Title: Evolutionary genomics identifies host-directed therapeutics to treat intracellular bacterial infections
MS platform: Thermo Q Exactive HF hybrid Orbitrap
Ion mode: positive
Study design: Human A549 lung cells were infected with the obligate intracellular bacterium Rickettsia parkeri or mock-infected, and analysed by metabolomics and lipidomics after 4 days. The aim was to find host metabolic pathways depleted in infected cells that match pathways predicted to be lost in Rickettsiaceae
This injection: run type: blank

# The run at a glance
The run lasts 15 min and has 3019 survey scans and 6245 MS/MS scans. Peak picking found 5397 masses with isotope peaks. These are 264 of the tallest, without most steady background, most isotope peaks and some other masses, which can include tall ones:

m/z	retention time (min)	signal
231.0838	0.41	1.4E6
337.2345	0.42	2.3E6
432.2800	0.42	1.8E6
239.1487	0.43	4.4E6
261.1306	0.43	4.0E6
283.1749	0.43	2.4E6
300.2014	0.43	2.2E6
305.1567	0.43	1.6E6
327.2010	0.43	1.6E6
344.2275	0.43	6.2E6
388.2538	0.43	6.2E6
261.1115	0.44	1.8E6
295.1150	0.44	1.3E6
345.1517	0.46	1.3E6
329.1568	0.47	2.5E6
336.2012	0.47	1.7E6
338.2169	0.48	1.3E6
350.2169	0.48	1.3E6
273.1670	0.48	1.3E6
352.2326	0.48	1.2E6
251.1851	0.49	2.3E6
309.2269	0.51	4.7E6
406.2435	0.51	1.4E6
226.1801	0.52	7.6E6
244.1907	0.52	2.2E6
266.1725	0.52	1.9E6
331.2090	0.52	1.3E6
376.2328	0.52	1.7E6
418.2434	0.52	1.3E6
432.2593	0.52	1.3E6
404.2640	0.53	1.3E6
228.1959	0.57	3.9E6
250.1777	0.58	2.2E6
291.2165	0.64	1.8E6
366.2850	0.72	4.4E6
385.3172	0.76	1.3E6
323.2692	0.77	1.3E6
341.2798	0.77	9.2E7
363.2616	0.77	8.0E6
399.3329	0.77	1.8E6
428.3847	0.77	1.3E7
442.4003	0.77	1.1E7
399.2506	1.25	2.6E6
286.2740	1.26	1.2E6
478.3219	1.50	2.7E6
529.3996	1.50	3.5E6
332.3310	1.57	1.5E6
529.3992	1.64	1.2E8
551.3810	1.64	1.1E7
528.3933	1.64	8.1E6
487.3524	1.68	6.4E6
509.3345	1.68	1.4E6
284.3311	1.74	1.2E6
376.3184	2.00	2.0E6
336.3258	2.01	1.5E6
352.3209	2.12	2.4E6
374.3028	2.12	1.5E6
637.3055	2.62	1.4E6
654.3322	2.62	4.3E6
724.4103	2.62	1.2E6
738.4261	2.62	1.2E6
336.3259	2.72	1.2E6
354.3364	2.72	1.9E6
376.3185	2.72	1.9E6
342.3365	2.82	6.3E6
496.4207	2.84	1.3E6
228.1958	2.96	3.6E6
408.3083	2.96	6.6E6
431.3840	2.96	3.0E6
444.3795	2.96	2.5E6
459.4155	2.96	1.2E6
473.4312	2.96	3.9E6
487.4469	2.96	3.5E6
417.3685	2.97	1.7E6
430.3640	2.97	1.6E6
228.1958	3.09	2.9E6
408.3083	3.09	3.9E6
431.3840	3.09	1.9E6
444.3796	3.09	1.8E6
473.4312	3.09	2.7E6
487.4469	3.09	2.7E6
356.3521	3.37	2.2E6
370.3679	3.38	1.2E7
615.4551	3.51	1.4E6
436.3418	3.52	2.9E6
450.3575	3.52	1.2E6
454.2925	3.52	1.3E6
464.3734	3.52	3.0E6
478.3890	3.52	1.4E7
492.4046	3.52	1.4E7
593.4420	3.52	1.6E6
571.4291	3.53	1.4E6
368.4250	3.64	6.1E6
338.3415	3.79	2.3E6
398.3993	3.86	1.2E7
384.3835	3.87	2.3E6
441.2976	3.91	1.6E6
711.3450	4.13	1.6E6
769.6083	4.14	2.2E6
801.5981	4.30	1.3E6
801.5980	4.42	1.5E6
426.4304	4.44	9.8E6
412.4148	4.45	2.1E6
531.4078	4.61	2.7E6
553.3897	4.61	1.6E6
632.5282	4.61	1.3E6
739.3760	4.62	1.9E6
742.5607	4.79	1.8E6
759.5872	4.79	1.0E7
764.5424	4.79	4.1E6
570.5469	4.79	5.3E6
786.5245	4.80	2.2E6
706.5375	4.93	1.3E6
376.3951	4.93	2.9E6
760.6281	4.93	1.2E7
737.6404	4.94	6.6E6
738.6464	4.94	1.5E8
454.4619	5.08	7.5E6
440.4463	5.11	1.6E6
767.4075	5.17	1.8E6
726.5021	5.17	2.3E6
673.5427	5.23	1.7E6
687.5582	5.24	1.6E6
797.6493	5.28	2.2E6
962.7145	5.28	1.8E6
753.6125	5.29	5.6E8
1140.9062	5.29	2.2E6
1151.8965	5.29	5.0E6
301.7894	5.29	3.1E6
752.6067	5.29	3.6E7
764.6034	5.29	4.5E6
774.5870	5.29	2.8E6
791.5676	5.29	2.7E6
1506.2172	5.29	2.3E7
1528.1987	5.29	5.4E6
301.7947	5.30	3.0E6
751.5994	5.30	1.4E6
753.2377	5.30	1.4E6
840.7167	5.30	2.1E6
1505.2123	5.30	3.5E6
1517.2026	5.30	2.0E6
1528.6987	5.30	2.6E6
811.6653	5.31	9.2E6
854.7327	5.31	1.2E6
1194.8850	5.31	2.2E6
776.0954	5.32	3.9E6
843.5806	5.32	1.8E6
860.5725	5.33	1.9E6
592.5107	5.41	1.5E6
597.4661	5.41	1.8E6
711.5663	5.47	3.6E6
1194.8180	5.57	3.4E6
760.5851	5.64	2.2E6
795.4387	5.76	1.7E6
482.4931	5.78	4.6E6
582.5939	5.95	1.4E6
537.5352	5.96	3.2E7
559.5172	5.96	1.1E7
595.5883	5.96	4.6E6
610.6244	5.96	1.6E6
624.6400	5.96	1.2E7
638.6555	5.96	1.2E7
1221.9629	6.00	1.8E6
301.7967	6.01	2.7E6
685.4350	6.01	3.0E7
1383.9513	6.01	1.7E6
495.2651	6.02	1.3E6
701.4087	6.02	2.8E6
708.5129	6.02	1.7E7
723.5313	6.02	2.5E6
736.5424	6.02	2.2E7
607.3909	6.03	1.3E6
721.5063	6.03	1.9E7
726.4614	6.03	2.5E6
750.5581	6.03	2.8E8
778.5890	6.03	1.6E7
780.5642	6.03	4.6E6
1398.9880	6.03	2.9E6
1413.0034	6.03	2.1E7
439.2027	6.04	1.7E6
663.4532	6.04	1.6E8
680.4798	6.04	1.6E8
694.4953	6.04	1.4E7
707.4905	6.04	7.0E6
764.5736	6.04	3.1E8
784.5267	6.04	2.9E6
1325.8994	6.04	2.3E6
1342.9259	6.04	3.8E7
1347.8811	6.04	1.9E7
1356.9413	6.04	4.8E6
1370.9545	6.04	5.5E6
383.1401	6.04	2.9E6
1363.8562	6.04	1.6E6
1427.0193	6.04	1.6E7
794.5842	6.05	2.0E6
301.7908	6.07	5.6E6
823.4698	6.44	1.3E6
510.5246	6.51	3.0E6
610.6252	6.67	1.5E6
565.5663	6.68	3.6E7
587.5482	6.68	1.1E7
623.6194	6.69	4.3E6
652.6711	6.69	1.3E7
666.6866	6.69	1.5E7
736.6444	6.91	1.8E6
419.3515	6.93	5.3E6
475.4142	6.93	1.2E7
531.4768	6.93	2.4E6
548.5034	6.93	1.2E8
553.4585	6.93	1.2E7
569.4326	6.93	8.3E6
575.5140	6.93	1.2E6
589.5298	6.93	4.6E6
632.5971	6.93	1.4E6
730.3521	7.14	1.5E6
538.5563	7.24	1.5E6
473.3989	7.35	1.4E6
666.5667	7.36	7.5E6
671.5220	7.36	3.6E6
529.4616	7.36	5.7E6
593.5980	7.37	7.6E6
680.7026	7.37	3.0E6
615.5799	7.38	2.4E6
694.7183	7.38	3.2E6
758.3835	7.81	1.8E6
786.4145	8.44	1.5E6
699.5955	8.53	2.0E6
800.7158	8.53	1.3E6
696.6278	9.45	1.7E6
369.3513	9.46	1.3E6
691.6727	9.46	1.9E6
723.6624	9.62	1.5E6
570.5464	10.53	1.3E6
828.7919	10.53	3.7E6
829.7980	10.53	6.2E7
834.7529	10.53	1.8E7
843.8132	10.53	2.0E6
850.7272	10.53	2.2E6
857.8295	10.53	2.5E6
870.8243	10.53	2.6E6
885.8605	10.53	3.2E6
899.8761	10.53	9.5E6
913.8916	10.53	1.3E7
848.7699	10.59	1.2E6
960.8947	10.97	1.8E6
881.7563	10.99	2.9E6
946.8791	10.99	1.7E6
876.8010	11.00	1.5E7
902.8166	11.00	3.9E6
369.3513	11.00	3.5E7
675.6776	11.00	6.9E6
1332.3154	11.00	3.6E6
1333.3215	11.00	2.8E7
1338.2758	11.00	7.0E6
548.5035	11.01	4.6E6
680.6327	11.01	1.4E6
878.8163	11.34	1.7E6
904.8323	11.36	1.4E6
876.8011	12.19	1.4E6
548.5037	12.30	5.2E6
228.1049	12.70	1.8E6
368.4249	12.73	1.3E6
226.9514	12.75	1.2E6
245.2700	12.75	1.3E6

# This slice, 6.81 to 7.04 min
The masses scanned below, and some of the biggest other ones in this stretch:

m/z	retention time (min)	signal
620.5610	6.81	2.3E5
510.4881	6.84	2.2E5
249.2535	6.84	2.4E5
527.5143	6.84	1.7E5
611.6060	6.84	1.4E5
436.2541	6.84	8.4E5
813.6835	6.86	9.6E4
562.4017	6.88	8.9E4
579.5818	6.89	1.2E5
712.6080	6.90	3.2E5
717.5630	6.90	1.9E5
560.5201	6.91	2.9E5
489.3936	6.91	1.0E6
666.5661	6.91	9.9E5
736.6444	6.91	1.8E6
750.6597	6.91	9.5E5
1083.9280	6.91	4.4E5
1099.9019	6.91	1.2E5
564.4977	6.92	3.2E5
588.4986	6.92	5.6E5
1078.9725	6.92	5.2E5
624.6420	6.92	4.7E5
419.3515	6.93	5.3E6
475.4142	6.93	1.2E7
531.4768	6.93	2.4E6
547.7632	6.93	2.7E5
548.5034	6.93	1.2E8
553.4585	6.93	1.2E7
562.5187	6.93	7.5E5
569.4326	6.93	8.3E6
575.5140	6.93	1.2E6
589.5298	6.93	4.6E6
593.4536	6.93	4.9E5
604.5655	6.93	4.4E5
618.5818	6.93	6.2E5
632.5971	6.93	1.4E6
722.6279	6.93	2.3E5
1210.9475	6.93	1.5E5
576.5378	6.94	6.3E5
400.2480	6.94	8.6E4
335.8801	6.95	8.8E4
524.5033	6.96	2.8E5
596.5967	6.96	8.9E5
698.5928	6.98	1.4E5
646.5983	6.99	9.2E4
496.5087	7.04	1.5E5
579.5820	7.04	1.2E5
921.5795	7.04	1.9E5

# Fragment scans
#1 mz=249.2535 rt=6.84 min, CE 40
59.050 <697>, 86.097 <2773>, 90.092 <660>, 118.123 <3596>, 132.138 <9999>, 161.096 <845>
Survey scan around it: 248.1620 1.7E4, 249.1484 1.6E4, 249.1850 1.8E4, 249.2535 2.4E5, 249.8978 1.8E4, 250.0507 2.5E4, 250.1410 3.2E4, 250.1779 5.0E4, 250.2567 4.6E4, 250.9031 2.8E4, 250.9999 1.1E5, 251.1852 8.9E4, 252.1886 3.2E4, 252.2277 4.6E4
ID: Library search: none. No formula scored well. Small ions: 132.138 C7H18NO+, 118.123 C6H16NO+, 90.092 C4H12NO+.

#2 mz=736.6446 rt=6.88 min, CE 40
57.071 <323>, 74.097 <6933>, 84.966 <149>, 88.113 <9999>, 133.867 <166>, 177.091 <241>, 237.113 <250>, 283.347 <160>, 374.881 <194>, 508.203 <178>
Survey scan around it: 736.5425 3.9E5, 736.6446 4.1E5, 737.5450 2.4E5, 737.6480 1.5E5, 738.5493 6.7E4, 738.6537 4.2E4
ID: Best ion formula, uncertain: C45H86NO6+. Confidence 0.71.

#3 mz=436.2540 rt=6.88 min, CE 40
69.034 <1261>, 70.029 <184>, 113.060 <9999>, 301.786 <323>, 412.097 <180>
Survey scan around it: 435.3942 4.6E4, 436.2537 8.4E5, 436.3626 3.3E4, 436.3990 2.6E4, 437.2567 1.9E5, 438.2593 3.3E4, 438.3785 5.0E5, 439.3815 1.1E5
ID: Likely formula C20H34O9 ([M+NH4]+, ion C20H38NO9+). Confidence 0.87. Likely class: Carboxylic acids and derivatives.
Peaks:
- 69.034 C4H5O+
- 113.060 C6H9O2+
Ranked candidates for C20H34O9 [M+NH4]+:
- C=C(C)C(=O)OCCOCCOCCOCCOCCOCCOC(=O)C(=C)C: 0.57
- something else: 0.43

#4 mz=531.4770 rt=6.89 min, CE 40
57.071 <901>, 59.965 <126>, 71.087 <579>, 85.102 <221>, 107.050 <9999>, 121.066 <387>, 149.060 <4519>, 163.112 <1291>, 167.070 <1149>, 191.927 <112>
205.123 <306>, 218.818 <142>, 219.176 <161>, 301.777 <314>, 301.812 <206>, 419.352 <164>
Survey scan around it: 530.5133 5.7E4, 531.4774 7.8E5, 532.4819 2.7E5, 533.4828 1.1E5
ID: Likely Irganox 1076, CCCCCCCCCCCCCCCCCCOC(=O)CCc1cc(C(C)(C)C)c(O)c(C(C)(C)C)c1 or a close isomer (C35H62O3, [M+H]+). Confidence 0.77. Likely class: Fatty Acyls.
Peaks:
- 57.071 C4H9+
- 71.087 C5H11+
- 107.050 C7H7O+
- 149.060 C9H9O2+
- 163.112 C11H15O+
- 167.070 C9H11O3+

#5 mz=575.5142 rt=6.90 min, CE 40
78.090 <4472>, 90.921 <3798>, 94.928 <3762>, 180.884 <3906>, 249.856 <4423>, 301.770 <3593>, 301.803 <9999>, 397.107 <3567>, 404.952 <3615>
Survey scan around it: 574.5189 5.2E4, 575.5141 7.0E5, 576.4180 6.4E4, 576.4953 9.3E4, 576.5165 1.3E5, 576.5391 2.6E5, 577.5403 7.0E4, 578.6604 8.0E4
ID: Reads as inorganic or metal-containing ion. Confidence 0.65.

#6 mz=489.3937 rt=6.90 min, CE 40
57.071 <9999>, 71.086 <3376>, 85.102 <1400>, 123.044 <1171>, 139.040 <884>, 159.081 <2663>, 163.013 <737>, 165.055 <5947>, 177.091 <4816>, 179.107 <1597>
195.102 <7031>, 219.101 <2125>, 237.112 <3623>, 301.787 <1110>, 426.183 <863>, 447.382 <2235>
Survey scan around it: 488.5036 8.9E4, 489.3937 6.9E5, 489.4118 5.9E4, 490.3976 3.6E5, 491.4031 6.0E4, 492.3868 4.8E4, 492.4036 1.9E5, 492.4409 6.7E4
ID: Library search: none. No formula scored well. Small ions: 139.040 C7H7O3+, 85.102 C6H13+, 71.086 C5H11+, 57.071 C4H9+.

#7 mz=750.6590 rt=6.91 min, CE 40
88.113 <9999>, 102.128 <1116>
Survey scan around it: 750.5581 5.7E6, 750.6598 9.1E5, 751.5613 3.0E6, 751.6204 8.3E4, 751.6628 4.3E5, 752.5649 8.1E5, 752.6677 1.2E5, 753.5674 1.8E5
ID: Best ion formula, uncertain: C46H88NO6+. Confidence 0.85. Likely class: Glycerolipids. The spectrum may be mixed.

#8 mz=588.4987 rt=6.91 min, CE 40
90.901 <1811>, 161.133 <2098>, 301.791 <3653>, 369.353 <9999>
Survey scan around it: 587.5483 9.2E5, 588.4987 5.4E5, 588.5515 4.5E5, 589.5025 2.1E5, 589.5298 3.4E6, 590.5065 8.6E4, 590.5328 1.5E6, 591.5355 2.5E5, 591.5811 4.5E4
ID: Likely formula C37H62O4 ([M+NH4]+, ion C37H66NO4+). Confidence 0.81. Likely class: Steroids and steroid derivatives.
Peaks:
- 161.133 C12H17+
- 369.353 C27H45+
Ranked candidates for C37H62O4 [M+NH4]+:
- CC(C)CCCC(C)C1CCC2C3CC=C4CC(OC(=O)CCCCCCCCC(=O)O)CCC4(C)C3CCC12C: 0.43
- CCOC(C)(C)CC(=O)CCC(=O)OC1CCC2(C)C(=CCC3C2CCC2(C)C(C(C)CCCC(C)C)CCC32)C1: 0.16
- COCC(=O)CC(CC(C)C)C(=O)OC1CCC2(C)C(=CCC3C2CCC2(C)C(C(C)CCCC(C)C)CCC32)C1: 0.10
- CCCOCCCC(=O)CCC(=O)OC1CCC2(C)C(=CCC3C2CCC2(C)C(C(C)CCCC(C)C)CCC32)C1: 0.04
- something else: 0.27

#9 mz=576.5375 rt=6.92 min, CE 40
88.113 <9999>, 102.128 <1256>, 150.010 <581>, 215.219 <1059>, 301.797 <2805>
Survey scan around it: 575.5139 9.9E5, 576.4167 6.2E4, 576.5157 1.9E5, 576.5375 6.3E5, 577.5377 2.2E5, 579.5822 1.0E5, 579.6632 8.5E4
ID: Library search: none. No formula scored well. Small ions: 102.128 C6H16N+, 88.113 C5H14N+.

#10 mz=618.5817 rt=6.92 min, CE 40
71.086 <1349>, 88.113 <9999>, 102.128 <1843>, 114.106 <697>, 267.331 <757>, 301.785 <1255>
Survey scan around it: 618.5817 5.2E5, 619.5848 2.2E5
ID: The ion is C38H77NNaO3+. Another ion of the same compound would help confirm this. Confidence 0.92.
Peaks:
- 71.086 C5H11+
- 88.113 C5H14N+
- 102.128 C6H16N+

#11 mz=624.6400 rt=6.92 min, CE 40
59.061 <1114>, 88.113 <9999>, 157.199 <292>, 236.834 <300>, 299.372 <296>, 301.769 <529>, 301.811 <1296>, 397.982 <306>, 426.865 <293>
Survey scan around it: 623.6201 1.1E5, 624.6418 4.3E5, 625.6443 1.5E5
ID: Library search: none. Tentative formulas, best first: C39H82N3O2+ 0.08. Small ions: 88.113 C5H14N+.

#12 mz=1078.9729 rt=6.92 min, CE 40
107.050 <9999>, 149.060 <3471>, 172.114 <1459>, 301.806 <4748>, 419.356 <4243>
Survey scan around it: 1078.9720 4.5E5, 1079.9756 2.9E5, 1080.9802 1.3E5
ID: Appears at about the same time as scan 4, and together they fit one molecule, C35H62O3, as [M+H]+ there and [2M+NH4]+ here. Likely Irganox 1076, CCCCCCCCCCCCCCCCCCOC(=O)CCc1cc(C(C)(C)C)c(O)c(C(C)(C)C)c1 or a close isomer (C35H62O3, [2M+NH4]+). Confidence 0.78. Likely class: Fatty Acyls. Another ion of the same compound would help confirm this.
Peaks:
- 107.050 C7H7O+
- 149.060 C9H9O2+
- 172.114 C12H14N+
- 419.356 C27H47O3+

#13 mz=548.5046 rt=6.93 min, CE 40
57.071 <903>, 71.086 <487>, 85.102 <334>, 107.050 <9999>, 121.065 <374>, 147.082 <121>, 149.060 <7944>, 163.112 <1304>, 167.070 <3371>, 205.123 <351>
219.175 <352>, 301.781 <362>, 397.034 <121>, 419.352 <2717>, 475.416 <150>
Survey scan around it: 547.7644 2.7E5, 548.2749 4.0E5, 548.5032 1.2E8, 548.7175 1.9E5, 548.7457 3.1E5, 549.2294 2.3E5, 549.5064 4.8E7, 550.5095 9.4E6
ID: Comes out with scan 4, and together they fit one molecule, C35H62O3, as [M+H]+ there and [M+NH4]+ here. Likely Irganox 1076, CCCCCCCCCCCCCCCCCCOC(=O)CCc1cc(C(C)(C)C)c(O)c(C(C)(C)C)c1 or a close isomer (C35H62O3, [M+NH4]+). Confidence 0.82. Likely class: Fatty Acyls.
Peaks:
- 57.071 C4H9+
- 71.086 C5H11+
- 107.050 C7H7O+
- 149.060 C9H9O2+
- 163.112 C11H15O+
- 167.070 C9H11O3+

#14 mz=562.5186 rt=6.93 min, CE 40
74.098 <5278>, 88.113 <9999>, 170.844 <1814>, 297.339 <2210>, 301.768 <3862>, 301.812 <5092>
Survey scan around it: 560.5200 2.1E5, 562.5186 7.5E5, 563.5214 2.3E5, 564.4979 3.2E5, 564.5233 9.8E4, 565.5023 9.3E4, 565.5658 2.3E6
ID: Best ion formula, uncertain: C36H68NO3+. Confidence 0.51.

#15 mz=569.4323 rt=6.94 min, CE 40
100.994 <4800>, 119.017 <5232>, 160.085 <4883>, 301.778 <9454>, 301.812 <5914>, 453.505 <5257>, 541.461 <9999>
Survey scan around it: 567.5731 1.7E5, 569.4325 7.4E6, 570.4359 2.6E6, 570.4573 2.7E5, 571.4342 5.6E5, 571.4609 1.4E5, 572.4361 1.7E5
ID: Appears at about the same time as scan 4, and the two masses fit one molecule, C35H62O3, as [M+H]+ there and [M+K]+ here. So this ion is probably C35H62KO3+.

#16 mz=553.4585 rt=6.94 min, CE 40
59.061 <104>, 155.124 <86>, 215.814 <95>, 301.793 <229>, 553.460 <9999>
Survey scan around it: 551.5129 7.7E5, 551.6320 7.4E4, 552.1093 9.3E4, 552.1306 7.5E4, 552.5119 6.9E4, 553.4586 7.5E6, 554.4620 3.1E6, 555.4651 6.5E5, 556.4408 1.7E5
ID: Elutes with scan 4, and the two masses fit one molecule, C35H62O3, as [M+H]+ there and [M+Na]+ here. That would make the ion C35H62NaO3+.

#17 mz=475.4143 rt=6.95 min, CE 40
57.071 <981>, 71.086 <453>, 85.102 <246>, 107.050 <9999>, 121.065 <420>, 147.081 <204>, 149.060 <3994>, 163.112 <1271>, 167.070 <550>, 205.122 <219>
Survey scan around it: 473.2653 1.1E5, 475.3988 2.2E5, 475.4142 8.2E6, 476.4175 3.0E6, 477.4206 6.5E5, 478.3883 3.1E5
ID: Tentatively octadecyl 3-(3-tert-butyl-4-hydroxyphenyl)propanoate, CCCCCCCCCCCCCCCCCCOC(=O)CCc1ccc(O)c(C(C)(C)C)c1 or a related isomer (C31H54O3, [M+H]+). Confidence 0.52. Likely class: Fatty Acyls.
Peaks:
- 57.071 C4H9+
- 71.086 C5H11+
- 107.050 C7H7O+
- 121.065 C8H9O+
- 149.060 C9H9O2+
- 163.112 C11H15O+
- 167.070 C9H11O3+
Ranked candidates for C31H54O3 [M+H]+:
- octadecyl 3-(3-tert-butyl-4-hydroxyphenyl)propanoate, CCCCCCCCCCCCCCCCCCOC(=O)CCc1ccc(O)c(C(C)(C)C)c1: 0.48
- tetradecyl 3-(3,5-ditert-butyl-4-hydroxyphenyl)propanoate, CCCCCCCCCCCCCCOC(=O)CCc1cc(C(C)(C)C)c(O)c(C(C)(C)C)c1: 0.04
- something else: 0.48

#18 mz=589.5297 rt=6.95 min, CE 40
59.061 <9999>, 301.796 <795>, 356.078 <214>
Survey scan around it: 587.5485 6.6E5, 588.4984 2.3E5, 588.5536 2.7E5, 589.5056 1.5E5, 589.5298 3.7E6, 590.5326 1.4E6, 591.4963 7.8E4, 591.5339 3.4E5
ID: The ion is C37H69N2O3+. Another ion of the same compound would help confirm this. Confidence 0.97.
Peaks:
- 59.061 C2H7N2+

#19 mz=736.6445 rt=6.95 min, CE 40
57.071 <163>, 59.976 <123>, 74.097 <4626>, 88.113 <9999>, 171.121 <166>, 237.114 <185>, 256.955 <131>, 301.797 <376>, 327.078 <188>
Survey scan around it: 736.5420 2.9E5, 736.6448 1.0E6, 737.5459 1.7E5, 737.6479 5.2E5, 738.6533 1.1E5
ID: Best ion formula, uncertain: C45H86NO6+. Confidence 0.71.

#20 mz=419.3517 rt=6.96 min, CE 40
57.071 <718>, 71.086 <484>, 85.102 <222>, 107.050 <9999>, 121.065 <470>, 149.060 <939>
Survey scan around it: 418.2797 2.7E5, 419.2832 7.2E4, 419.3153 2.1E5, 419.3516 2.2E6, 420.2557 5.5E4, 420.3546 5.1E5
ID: The ion is C27H47O3+. Confidence 1.00. Likely class: Fatty Acyls.
Peaks:
- 57.071 C4H9+
- 71.086 C5H11+
- 107.050 C7H7O+
- 121.065 C8H9O+
- 149.060 C9H9O2+

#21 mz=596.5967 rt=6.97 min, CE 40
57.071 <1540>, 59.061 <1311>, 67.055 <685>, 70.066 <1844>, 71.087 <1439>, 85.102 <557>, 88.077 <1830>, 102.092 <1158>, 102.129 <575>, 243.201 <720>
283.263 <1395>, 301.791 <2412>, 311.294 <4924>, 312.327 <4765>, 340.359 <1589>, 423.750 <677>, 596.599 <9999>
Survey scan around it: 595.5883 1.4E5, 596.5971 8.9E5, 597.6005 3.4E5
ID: The ion is C38H78NO3+.

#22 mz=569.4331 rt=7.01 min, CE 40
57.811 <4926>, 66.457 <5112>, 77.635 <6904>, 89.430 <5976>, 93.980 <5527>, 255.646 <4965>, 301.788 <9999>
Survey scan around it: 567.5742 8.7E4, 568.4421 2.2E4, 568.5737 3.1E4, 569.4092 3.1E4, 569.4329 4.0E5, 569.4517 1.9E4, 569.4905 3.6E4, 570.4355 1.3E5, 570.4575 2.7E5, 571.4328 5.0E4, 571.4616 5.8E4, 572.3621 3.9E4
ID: Elutes with scan 4, and the two masses fit one molecule, C35H62O3, as [M+H]+ there and [M+K]+ here. The ion is then C35H62KO3+.

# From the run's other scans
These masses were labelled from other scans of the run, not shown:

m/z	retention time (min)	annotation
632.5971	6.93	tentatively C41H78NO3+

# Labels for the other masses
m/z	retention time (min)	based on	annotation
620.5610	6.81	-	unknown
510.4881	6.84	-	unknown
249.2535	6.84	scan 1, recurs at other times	unknown (perhaps background, or a peak's tail)
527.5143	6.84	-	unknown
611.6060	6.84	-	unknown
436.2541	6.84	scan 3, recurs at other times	probably C20H34O9 [M+NH4]+ (perhaps background, or a peak's tail)
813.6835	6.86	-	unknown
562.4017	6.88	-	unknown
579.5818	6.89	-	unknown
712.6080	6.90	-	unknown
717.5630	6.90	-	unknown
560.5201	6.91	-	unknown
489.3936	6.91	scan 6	unknown
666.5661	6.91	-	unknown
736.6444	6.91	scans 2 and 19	tentatively C45H86NO6+
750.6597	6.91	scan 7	tentatively C46H88NO6+ (the spectrum may be mixed)
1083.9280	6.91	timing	probably [2M+Na]+ of the molecule that gives 548.5034 (likely Irganox 1076 or an isomer), usually a lab contaminant
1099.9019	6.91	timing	probably [2M+K]+ of the molecule that gives 548.5034 (likely Irganox 1076 or an isomer), usually a lab contaminant
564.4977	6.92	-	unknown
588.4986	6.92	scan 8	probably C37H62O4 [M+NH4]+
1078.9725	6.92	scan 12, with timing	probably [2M+NH4]+ of the molecule that gives 548.5034 (likely Irganox 1076 or an isomer), usually a lab contaminant
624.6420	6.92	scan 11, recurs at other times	unknown (perhaps background, or a peak's tail)
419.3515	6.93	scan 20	C27H47O3+
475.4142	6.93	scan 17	tentatively octadecyl 3-(3-tert-butyl-4-hydroxyphenyl)propanoate or an isomer, C31H54O3 [M+H]+, usually a lab contaminant
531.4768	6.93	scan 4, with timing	probably [M+H]+ of the molecule that gives 548.5034 (likely Irganox 1076 or an isomer), usually a lab contaminant
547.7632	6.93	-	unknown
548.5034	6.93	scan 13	likely Irganox 1076 or an isomer, C35H62O3 [M+NH4]+, usually a lab contaminant
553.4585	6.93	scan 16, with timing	probably [M+Na]+ of the molecule that gives 548.5034 (likely Irganox 1076 or an isomer), usually a lab contaminant
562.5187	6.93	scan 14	tentatively C36H68NO3+
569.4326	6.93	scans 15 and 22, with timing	probably [M+K]+ of the molecule that gives 548.5034 (likely Irganox 1076 or an isomer), usually a lab contaminant
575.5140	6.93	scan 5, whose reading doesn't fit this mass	unknown
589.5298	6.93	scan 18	probably C37H69N2O3+
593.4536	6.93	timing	probably [M+Na]+ of the molecule that gives 588.4986 (C37H62O4)
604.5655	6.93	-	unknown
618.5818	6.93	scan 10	probably C38H77NNaO3+
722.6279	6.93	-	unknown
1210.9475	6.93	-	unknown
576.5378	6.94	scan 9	unknown
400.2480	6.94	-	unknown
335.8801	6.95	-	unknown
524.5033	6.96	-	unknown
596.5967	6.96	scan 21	probably C38H78NO3+
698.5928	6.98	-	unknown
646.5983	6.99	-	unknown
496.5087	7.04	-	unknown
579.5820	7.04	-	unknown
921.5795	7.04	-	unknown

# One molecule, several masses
- At 6.92 min, 2 masses probably come from one molecule, C37H62O4: 588.4986 [M+NH4]+ and 593.4536 [M+Na]+.
- At 6.93 min, 7 masses probably come from one molecule, likely Irganox 1076 or an isomer (C35H62O3), usually a lab contaminant: 548.5034 [M+NH4]+, 531.4768 [M+H]+, 553.4585 [M+Na]+, 569.4326 [M+K]+, 1083.9280 [2M+Na]+, 1078.9725 [2M+NH4]+ and 1099.9019 [2M+K]+.